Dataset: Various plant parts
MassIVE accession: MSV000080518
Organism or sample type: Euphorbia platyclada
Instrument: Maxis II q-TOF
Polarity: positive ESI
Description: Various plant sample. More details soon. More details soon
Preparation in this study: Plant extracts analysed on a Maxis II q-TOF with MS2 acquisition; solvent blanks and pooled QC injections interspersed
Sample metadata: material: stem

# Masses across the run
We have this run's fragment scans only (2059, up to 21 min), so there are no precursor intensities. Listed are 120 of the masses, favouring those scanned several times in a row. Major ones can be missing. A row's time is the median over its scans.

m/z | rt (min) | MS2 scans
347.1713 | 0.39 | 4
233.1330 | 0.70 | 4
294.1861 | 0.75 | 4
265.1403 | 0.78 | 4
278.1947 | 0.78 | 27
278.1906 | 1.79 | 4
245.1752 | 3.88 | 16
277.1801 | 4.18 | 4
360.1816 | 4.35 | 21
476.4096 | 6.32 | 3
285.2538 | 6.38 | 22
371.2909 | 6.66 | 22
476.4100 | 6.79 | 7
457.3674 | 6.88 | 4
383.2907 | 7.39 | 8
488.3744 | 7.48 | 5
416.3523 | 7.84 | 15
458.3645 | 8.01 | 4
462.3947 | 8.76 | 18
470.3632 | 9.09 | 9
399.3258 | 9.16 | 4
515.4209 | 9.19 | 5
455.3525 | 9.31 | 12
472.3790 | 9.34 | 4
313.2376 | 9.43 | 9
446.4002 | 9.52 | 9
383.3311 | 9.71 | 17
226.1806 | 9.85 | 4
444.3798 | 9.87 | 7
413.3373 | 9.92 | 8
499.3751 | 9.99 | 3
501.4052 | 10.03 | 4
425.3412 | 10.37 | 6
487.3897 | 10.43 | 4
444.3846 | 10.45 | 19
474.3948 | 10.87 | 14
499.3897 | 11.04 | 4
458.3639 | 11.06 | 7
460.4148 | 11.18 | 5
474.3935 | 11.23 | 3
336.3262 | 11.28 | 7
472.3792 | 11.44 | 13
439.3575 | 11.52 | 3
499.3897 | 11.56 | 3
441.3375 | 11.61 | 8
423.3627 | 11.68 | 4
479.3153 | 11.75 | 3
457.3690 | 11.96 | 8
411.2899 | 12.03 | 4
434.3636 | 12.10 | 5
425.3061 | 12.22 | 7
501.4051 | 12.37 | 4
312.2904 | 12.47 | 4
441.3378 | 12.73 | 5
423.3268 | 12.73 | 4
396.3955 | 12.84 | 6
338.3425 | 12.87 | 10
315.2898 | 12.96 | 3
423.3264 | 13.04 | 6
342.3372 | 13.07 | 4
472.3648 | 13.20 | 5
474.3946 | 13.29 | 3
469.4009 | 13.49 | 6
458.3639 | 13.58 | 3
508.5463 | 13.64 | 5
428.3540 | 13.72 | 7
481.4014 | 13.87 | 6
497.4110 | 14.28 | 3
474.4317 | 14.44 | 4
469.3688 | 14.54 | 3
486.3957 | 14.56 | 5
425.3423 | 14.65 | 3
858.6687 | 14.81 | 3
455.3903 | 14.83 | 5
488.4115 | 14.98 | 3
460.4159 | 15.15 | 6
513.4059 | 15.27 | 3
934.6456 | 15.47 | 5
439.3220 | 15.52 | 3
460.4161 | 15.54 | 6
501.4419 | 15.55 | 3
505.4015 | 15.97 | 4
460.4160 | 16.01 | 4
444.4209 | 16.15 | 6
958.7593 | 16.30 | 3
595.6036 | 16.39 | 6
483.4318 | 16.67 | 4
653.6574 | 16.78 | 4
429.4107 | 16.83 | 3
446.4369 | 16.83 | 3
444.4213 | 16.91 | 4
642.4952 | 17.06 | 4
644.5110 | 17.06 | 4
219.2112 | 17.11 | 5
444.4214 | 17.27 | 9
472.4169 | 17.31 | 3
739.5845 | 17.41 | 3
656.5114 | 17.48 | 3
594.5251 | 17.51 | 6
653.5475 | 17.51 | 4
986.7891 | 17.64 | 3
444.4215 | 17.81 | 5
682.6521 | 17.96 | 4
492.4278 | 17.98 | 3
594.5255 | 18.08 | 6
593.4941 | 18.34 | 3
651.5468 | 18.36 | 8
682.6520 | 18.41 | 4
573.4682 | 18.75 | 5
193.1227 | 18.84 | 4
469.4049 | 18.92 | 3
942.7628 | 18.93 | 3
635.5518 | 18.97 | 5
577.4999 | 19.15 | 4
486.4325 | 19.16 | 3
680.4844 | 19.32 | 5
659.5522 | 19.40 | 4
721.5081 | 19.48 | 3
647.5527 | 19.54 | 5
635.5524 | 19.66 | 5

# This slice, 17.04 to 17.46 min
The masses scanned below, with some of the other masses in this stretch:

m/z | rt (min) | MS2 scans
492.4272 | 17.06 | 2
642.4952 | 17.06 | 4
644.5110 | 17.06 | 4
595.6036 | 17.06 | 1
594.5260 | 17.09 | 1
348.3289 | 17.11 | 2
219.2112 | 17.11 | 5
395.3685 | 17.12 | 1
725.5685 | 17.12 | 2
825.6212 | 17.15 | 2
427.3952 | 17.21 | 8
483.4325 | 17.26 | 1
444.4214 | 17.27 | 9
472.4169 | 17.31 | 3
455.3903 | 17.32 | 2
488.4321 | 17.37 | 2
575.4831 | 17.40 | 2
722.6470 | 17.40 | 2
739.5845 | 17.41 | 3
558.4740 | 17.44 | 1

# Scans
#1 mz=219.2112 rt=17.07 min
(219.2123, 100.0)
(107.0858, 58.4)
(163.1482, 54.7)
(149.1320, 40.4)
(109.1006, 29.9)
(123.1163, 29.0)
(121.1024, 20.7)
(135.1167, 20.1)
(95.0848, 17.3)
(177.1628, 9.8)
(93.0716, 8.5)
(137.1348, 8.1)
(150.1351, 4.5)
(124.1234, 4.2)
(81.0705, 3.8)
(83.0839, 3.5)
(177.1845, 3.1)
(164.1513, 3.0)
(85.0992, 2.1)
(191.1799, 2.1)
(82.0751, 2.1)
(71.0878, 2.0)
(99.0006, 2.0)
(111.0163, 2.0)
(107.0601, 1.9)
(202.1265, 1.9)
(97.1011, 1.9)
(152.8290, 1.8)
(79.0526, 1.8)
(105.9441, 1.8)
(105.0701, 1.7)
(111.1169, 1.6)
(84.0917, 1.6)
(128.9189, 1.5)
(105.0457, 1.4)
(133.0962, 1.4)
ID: The ion is C16H27+.
Assigned peaks: 81.0705 = C6H9+; 83.0839 = C6H11+; 93.0716 = C7H9+; 95.0848 = C7H11+; 107.0858 = C8H11+; 109.1006 = C8H13+; 219.2123 = C16H27+ (precursor)

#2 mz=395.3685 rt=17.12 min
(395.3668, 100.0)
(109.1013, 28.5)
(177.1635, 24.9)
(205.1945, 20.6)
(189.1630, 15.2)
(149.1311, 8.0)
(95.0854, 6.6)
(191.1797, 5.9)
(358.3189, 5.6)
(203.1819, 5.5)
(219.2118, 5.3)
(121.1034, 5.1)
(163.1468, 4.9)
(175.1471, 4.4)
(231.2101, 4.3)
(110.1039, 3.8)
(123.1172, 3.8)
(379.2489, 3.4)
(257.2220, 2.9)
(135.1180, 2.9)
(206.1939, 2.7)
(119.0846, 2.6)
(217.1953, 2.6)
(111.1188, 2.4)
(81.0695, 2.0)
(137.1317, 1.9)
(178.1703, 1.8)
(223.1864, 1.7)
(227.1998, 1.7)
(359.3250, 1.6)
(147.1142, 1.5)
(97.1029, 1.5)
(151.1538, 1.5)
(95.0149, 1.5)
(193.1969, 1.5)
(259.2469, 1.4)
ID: The ion is C29H47+.
Assigned peaks: 81.0695 = C6H9+; 95.0854 = C7H11+; 97.1029 = C7H13+; 109.1013 = C8H13+; 119.0846 = C9H11+; 175.1471 = C13H19+; 193.1969 = C14H25+; 205.1945 = C15H25+; 217.1953 = C16H25+; 219.2118 = C16H27+; 231.2101 = C17H27+; 395.3668 = C29H47+ (precursor)

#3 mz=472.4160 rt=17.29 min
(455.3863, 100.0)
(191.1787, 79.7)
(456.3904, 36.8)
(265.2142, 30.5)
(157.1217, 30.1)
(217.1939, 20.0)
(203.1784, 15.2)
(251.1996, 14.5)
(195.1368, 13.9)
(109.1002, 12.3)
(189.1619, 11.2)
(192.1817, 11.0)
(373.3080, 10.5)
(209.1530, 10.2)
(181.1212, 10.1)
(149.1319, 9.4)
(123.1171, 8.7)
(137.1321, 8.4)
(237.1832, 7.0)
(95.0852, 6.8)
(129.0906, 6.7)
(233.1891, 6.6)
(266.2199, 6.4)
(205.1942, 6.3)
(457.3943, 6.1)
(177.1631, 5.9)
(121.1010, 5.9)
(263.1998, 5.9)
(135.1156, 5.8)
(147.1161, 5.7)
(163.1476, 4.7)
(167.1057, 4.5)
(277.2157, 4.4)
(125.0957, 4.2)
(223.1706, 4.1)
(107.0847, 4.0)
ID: Best ion formula, uncertain: C31H54NO2+.
Assigned peaks: 95.0852 = C7H11+; 109.1002 = C8H13+; 125.0957 = C8H13O+; 129.0906 = C7H13O2+; 147.1161 = C11H15+; 157.1217 = C9H17O2+; 167.1057 = C10H15O2+; 181.1212 = C11H17O2+; 195.1368 = C12H19O2+; 205.1942 = C15H25+; 209.1530 = C13H21O2+; 217.1939 = C16H25+; 223.1706 = C14H23O2+; 233.1891 = C16H25O+; 237.1832 = C15H25O2+; 251.1996 = C16H27O2+; 263.1998 = C17H27O2+; 265.2142 = C17H29O2+; 277.2157 = C18H29O2+; 373.3080 = C25H41O2+ (C6H13N lost); 455.3863 = C31H51O2+ (NH3 lost)

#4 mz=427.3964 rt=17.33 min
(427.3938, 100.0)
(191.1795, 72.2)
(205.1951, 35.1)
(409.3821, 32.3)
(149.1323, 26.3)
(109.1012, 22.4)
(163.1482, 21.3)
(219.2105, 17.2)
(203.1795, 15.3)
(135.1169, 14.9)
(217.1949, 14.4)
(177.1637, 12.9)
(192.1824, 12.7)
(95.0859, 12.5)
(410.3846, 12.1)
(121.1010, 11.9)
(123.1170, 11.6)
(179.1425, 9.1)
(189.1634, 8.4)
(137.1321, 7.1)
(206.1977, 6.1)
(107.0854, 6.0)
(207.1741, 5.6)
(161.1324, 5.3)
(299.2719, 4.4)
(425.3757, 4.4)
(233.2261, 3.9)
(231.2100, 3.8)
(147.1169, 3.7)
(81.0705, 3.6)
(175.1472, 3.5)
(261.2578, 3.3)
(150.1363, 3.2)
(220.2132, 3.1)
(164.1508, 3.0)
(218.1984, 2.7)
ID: Best ion formula, uncertain: C30H51O+. A better scan would help confirm this.
Assigned peaks: 81.0705 = C6H9+; 95.0859 = C7H11+; 107.0854 = C8H11+; 109.1012 = C8H13+; 147.1169 = C11H15+; 161.1324 = C12H17+; 175.1472 = C13H19+; 179.1425 = C12H19O+; 205.1951 = C15H25+; 207.1741 = C14H23O+; 217.1949 = C16H25+; 219.2105 = C16H27+; 231.2100 = C17H27+; 233.2261 = C17H29+; 261.2578 = C19H33+; 299.2719 = C22H35+; 409.3821 = C30H49+ (H2O lost); 427.3938 = C30H51O+ (precursor)

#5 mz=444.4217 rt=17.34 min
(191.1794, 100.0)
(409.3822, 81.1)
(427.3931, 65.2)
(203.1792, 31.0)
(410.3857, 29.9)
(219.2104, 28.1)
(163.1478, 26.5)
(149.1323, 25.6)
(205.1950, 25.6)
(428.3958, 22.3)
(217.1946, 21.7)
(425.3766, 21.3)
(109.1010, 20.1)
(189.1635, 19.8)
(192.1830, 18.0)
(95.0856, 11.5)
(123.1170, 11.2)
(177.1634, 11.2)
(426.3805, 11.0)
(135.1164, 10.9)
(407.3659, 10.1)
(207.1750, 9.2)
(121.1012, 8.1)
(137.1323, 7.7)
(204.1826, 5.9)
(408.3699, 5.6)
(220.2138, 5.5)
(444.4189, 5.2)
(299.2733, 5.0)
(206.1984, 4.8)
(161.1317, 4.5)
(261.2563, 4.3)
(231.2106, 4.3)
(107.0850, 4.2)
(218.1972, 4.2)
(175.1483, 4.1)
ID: Best ion formula, uncertain: C30H54NO+. A better scan would help confirm this.
Assigned peaks: 95.0856 = C7H11+; 107.0850 = C8H11+; 109.1010 = C8H13+; 161.1317 = C12H17+; 175.1483 = C13H19+; 205.1950 = C15H25+; 207.1750 = C14H23O+; 217.1946 = C16H25+; 219.2104 = C16H27+; 231.2106 = C17H27+; 261.2563 = C19H33+; 299.2733 = C22H35+; 409.3822 = C30H49+ (H2O + NH3 lost); 427.3931 = C30H51O+ (NH3 lost); 444.4189 = C30H54NO+ (precursor)

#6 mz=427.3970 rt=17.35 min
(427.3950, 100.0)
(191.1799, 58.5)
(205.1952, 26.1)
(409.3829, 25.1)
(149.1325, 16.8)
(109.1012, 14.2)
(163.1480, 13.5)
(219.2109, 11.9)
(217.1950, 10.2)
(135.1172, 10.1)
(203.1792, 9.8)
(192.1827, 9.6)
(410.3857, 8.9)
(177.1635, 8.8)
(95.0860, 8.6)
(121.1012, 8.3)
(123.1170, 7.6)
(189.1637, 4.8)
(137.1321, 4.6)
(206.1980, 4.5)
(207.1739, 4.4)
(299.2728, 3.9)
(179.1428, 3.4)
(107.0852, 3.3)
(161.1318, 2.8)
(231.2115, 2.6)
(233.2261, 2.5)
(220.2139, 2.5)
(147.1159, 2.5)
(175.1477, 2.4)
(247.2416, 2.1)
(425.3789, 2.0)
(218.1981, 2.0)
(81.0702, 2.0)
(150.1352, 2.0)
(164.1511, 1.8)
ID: Best ion formula, uncertain: C30H51O+. A better scan would help confirm this.
Assigned peaks: 95.0860 = C7H11+; 107.0852 = C8H11+; 109.1012 = C8H13+; 147.1159 = C11H15+; 161.1318 = C12H17+; 175.1477 = C13H19+; 179.1428 = C12H19O+; 205.1952 = C15H25+; 207.1739 = C14H23O+; 217.1950 = C16H25+; 219.2109 = C16H27+; 231.2115 = C17H27+; 233.2261 = C17H29+; 299.2728 = C22H35+; 409.3829 = C30H49+ (H2O lost); 427.3950 = C30H51O+ (precursor)

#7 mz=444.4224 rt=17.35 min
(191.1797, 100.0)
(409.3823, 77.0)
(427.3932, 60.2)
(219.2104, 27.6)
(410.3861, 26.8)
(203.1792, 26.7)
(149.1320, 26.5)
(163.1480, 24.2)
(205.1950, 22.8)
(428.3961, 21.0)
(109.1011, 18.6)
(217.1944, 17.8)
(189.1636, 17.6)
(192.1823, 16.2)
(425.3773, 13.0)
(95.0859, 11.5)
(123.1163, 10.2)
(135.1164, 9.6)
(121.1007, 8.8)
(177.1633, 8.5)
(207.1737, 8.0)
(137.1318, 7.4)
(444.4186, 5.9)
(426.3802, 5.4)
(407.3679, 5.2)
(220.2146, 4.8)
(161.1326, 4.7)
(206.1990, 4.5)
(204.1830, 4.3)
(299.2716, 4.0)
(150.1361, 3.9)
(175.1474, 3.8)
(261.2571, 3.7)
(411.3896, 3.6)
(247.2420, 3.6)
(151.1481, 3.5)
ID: Best ion formula, uncertain: C30H54NO+. A better scan would help confirm this.
Assigned peaks: 95.0859 = C7H11+; 109.1011 = C8H13+; 161.1326 = C12H17+; 205.1950 = C15H25+; 207.1737 = C14H23O+; 217.1944 = C16H25+; 219.2104 = C16H27+; 299.2716 = C22H35+; 409.3823 = C30H49+ (H2O + NH3 lost); 427.3932 = C30H51O+ (NH3 lost); 444.4186 = C30H54NO+ (precursor)

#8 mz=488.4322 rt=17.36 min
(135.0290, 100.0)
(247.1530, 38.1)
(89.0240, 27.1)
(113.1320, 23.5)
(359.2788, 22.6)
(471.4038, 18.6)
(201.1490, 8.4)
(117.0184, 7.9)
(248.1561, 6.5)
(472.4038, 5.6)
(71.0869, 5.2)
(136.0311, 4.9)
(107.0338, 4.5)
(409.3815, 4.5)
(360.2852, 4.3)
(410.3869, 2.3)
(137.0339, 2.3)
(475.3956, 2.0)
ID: C28H58NO5+; most likely C28H54O5 as [M+NH4]+. No structure assigned. A better scan would help confirm this.
Assigned peaks: 71.0869 = C5H11+; 89.0240 = C3H5O3+; 107.0338 = C3H7O4+; 113.1320 = C8H17+; 117.0184 = C4H5O4+; 135.0290 = C4H7O5+; 201.1490 = C11H21O3+; 247.1530 = C12H23O5+; 359.2788 = C20H39O5+; 471.4038 = C28H55O5+ (NH3 lost); 472.4038 = C27H54NO5+ (CH4 lost)

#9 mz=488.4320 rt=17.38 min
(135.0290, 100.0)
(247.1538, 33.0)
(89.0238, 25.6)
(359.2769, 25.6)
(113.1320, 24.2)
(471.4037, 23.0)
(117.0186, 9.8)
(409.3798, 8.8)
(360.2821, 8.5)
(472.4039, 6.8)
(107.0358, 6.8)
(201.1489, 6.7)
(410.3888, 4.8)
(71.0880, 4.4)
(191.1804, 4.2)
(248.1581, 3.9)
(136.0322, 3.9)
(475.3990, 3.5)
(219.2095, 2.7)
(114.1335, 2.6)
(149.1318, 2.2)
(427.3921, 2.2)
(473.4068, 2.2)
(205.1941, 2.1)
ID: C28H58NO5+; most likely C28H54O5 as [M+NH4]+. No structure assigned.
Assigned peaks: 89.0238 = C3H5O3+; 113.1320 = C8H17+; 117.0186 = C4H5O4+; 135.0290 = C4H7O5+; 201.1489 = C11H21O3+; 247.1538 = C12H23O5+; 359.2769 = C20H39O5+; 471.4037 = C28H55O5+ (NH3 lost); 472.4039 = C27H54NO5+ (CH4 lost)

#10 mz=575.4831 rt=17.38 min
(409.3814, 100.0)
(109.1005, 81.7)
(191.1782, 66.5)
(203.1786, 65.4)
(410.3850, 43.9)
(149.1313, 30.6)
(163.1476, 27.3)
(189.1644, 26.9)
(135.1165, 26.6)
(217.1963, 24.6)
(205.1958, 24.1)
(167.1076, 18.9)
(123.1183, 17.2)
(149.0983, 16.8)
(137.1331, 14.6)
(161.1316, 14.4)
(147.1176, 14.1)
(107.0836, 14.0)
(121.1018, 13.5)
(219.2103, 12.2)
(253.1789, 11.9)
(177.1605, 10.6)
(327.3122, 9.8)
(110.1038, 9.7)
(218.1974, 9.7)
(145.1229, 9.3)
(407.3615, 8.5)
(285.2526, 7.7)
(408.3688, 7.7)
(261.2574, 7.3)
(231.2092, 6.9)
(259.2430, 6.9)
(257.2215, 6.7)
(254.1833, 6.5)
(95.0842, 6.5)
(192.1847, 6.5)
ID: C40H63O2+; most likely C40H62O2 as [M+H]+. No structure assigned.
Assigned peaks: 95.0842 = C7H11+; 107.0836 = C8H11+; 109.1005 = C8H13+; 145.1229 = C8H17O2+; 147.1176 = C11H15+; 161.1316 = C12H17+; 167.1076 = C10H15O2+; 205.1958 = C15H25+; 217.1963 = C16H25+; 219.2103 = C16H27+; 231.2092 = C17H27+; 259.2430 = C19H31+; 261.2574 = C19H33+; 409.3814 = C30H49+

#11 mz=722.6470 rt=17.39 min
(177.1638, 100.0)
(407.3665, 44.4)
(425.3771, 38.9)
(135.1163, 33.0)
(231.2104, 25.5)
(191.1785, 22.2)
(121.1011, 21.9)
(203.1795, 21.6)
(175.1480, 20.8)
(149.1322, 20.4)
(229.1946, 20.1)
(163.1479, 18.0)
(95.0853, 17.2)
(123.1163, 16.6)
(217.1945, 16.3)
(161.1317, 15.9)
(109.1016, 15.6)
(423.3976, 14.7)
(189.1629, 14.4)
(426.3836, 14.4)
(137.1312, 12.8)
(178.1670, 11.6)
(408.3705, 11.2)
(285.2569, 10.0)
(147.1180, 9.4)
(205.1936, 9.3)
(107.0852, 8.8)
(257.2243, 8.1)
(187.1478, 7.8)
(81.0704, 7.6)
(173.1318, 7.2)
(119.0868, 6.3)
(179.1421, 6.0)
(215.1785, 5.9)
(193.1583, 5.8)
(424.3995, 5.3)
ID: Fragments with one fitting formula: 109.1016 C8H13+, 81.0704 C6H9+. Formula candidates: C48H84NO3+ 0.29.

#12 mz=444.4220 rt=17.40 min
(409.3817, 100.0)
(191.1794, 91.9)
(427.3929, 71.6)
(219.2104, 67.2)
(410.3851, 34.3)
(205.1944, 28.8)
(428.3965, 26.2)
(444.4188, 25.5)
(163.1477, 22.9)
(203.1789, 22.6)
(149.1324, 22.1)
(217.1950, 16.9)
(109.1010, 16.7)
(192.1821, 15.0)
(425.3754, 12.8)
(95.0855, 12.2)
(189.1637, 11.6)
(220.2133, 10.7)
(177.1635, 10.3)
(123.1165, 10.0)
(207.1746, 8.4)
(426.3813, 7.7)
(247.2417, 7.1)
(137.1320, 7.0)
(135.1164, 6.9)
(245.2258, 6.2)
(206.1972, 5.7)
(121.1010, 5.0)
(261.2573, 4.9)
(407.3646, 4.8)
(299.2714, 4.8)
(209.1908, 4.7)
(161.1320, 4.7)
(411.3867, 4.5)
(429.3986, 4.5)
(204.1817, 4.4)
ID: C30H54NO+; most likely C30H50O as [M+NH4]+. No structure assigned. A better scan would help confirm this.
Assigned peaks: 95.0855 = C7H11+; 109.1010 = C8H13+; 161.1320 = C12H17+; 205.1944 = C15H25+; 207.1746 = C14H23O+; 209.1908 = C14H25O+; 217.1950 = C16H25+; 219.2104 = C16H27+; 245.2258 = C18H29+; 247.2417 = C18H31+; 261.2573 = C19H33+; 299.2714 = C22H35+; 409.3817 = C30H49+ (H2O + NH3 lost); 427.3929 = C30H51O+ (NH3 lost); 444.4188 = C30H54NO+ (precursor)

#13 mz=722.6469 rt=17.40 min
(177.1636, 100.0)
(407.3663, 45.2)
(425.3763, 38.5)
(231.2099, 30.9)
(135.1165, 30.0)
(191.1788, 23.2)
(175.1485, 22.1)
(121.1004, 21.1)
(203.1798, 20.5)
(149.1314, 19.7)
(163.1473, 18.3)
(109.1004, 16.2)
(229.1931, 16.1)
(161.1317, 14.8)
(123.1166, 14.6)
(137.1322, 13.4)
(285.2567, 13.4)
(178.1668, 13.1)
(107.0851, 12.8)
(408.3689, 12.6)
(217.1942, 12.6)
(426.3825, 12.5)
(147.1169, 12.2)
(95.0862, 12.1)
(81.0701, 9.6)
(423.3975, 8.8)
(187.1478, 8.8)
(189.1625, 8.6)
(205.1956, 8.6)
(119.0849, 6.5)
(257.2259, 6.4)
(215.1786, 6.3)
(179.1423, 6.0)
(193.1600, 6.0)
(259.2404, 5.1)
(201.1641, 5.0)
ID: Fragments with one fitting formula: 95.0862 C7H11+. Formula candidates: C48H84NO3+ 0.43.

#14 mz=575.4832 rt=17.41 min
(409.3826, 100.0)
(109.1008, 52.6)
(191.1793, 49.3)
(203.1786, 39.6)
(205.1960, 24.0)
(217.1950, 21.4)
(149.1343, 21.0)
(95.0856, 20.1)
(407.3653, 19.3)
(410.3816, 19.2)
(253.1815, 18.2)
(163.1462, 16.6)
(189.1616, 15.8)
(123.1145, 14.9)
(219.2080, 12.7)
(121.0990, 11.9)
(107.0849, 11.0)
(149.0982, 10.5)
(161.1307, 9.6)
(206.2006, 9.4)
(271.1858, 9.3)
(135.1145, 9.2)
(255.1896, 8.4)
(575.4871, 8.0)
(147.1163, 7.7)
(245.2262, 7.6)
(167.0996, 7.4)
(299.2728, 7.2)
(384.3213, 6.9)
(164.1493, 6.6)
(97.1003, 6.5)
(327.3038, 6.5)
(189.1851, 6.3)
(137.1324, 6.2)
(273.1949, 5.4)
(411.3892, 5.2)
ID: C40H63O2+; most likely C40H62O2 as [M+H]+. No structure assigned.
Assigned peaks: 95.0856 = C7H11+; 97.1003 = C7H13+; 107.0849 = C8H11+; 109.1008 = C8H13+; 147.1163 = C11H15+; 161.1307 = C12H17+; 189.1851 = C11H25O2+; 205.1960 = C15H25+; 217.1950 = C16H25+; 219.2080 = C16H27+; 245.2262 = C18H29+; 299.2728 = C22H35+; 327.3038 = C24H39+; 407.3653 = C30H47+; 409.3826 = C30H49+; 575.4871 = C40H63O2+ (precursor)

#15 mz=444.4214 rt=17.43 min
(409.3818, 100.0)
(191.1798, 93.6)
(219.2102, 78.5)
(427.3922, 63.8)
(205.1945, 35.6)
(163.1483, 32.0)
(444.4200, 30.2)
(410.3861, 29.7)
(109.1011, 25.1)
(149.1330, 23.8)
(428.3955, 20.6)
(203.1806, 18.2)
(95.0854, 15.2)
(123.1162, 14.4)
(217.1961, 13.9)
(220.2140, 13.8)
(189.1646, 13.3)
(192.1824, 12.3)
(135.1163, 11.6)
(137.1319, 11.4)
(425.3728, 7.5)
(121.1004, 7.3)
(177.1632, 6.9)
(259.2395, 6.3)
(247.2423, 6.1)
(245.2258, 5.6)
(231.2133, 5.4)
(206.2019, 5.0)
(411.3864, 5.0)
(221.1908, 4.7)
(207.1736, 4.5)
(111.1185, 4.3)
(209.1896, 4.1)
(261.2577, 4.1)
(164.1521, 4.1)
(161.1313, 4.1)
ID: Best ion formula, uncertain: C30H54NO+. A better scan would help confirm this.
Assigned peaks: 95.0854 = C7H11+; 109.1011 = C8H13+; 111.1185 = C8H15+; 161.1313 = C12H17+; 205.1945 = C15H25+; 207.1736 = C14H23O+; 209.1896 = C14H25O+; 217.1961 = C16H25+; 219.2102 = C16H27+; 221.1908 = C15H25O+; 245.2258 = C18H29+; 247.2423 = C18H31+; 259.2395 = C19H31+; 261.2577 = C19H33+; 409.3818 = C30H49+ (H2O + NH3 lost); 427.3922 = C30H51O+ (NH3 lost); 444.4200 = C30H54NO+ (precursor)

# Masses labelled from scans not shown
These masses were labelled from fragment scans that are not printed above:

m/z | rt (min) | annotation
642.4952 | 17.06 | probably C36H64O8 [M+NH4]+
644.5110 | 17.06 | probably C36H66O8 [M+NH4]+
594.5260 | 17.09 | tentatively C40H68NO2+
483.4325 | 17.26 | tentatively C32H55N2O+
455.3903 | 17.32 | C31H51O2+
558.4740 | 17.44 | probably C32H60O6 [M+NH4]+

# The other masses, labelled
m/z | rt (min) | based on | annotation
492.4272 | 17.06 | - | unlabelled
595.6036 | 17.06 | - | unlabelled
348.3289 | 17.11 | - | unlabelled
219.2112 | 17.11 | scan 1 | C16H27+
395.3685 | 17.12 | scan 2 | C29H47+
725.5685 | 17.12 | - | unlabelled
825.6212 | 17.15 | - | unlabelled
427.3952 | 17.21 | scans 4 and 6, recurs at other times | tentatively C30H51O+ (perhaps background, or a peak's tail)
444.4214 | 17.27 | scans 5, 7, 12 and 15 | probably C30H50O [M+NH4]+
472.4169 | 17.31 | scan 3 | tentatively C31H54NO2+
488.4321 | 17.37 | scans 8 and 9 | probably C28H54O5 [M+NH4]+
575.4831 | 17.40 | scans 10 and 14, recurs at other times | probably C40H62O2 [M+H]+ (perhaps background, or a peak's tail)
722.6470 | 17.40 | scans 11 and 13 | unlabelled
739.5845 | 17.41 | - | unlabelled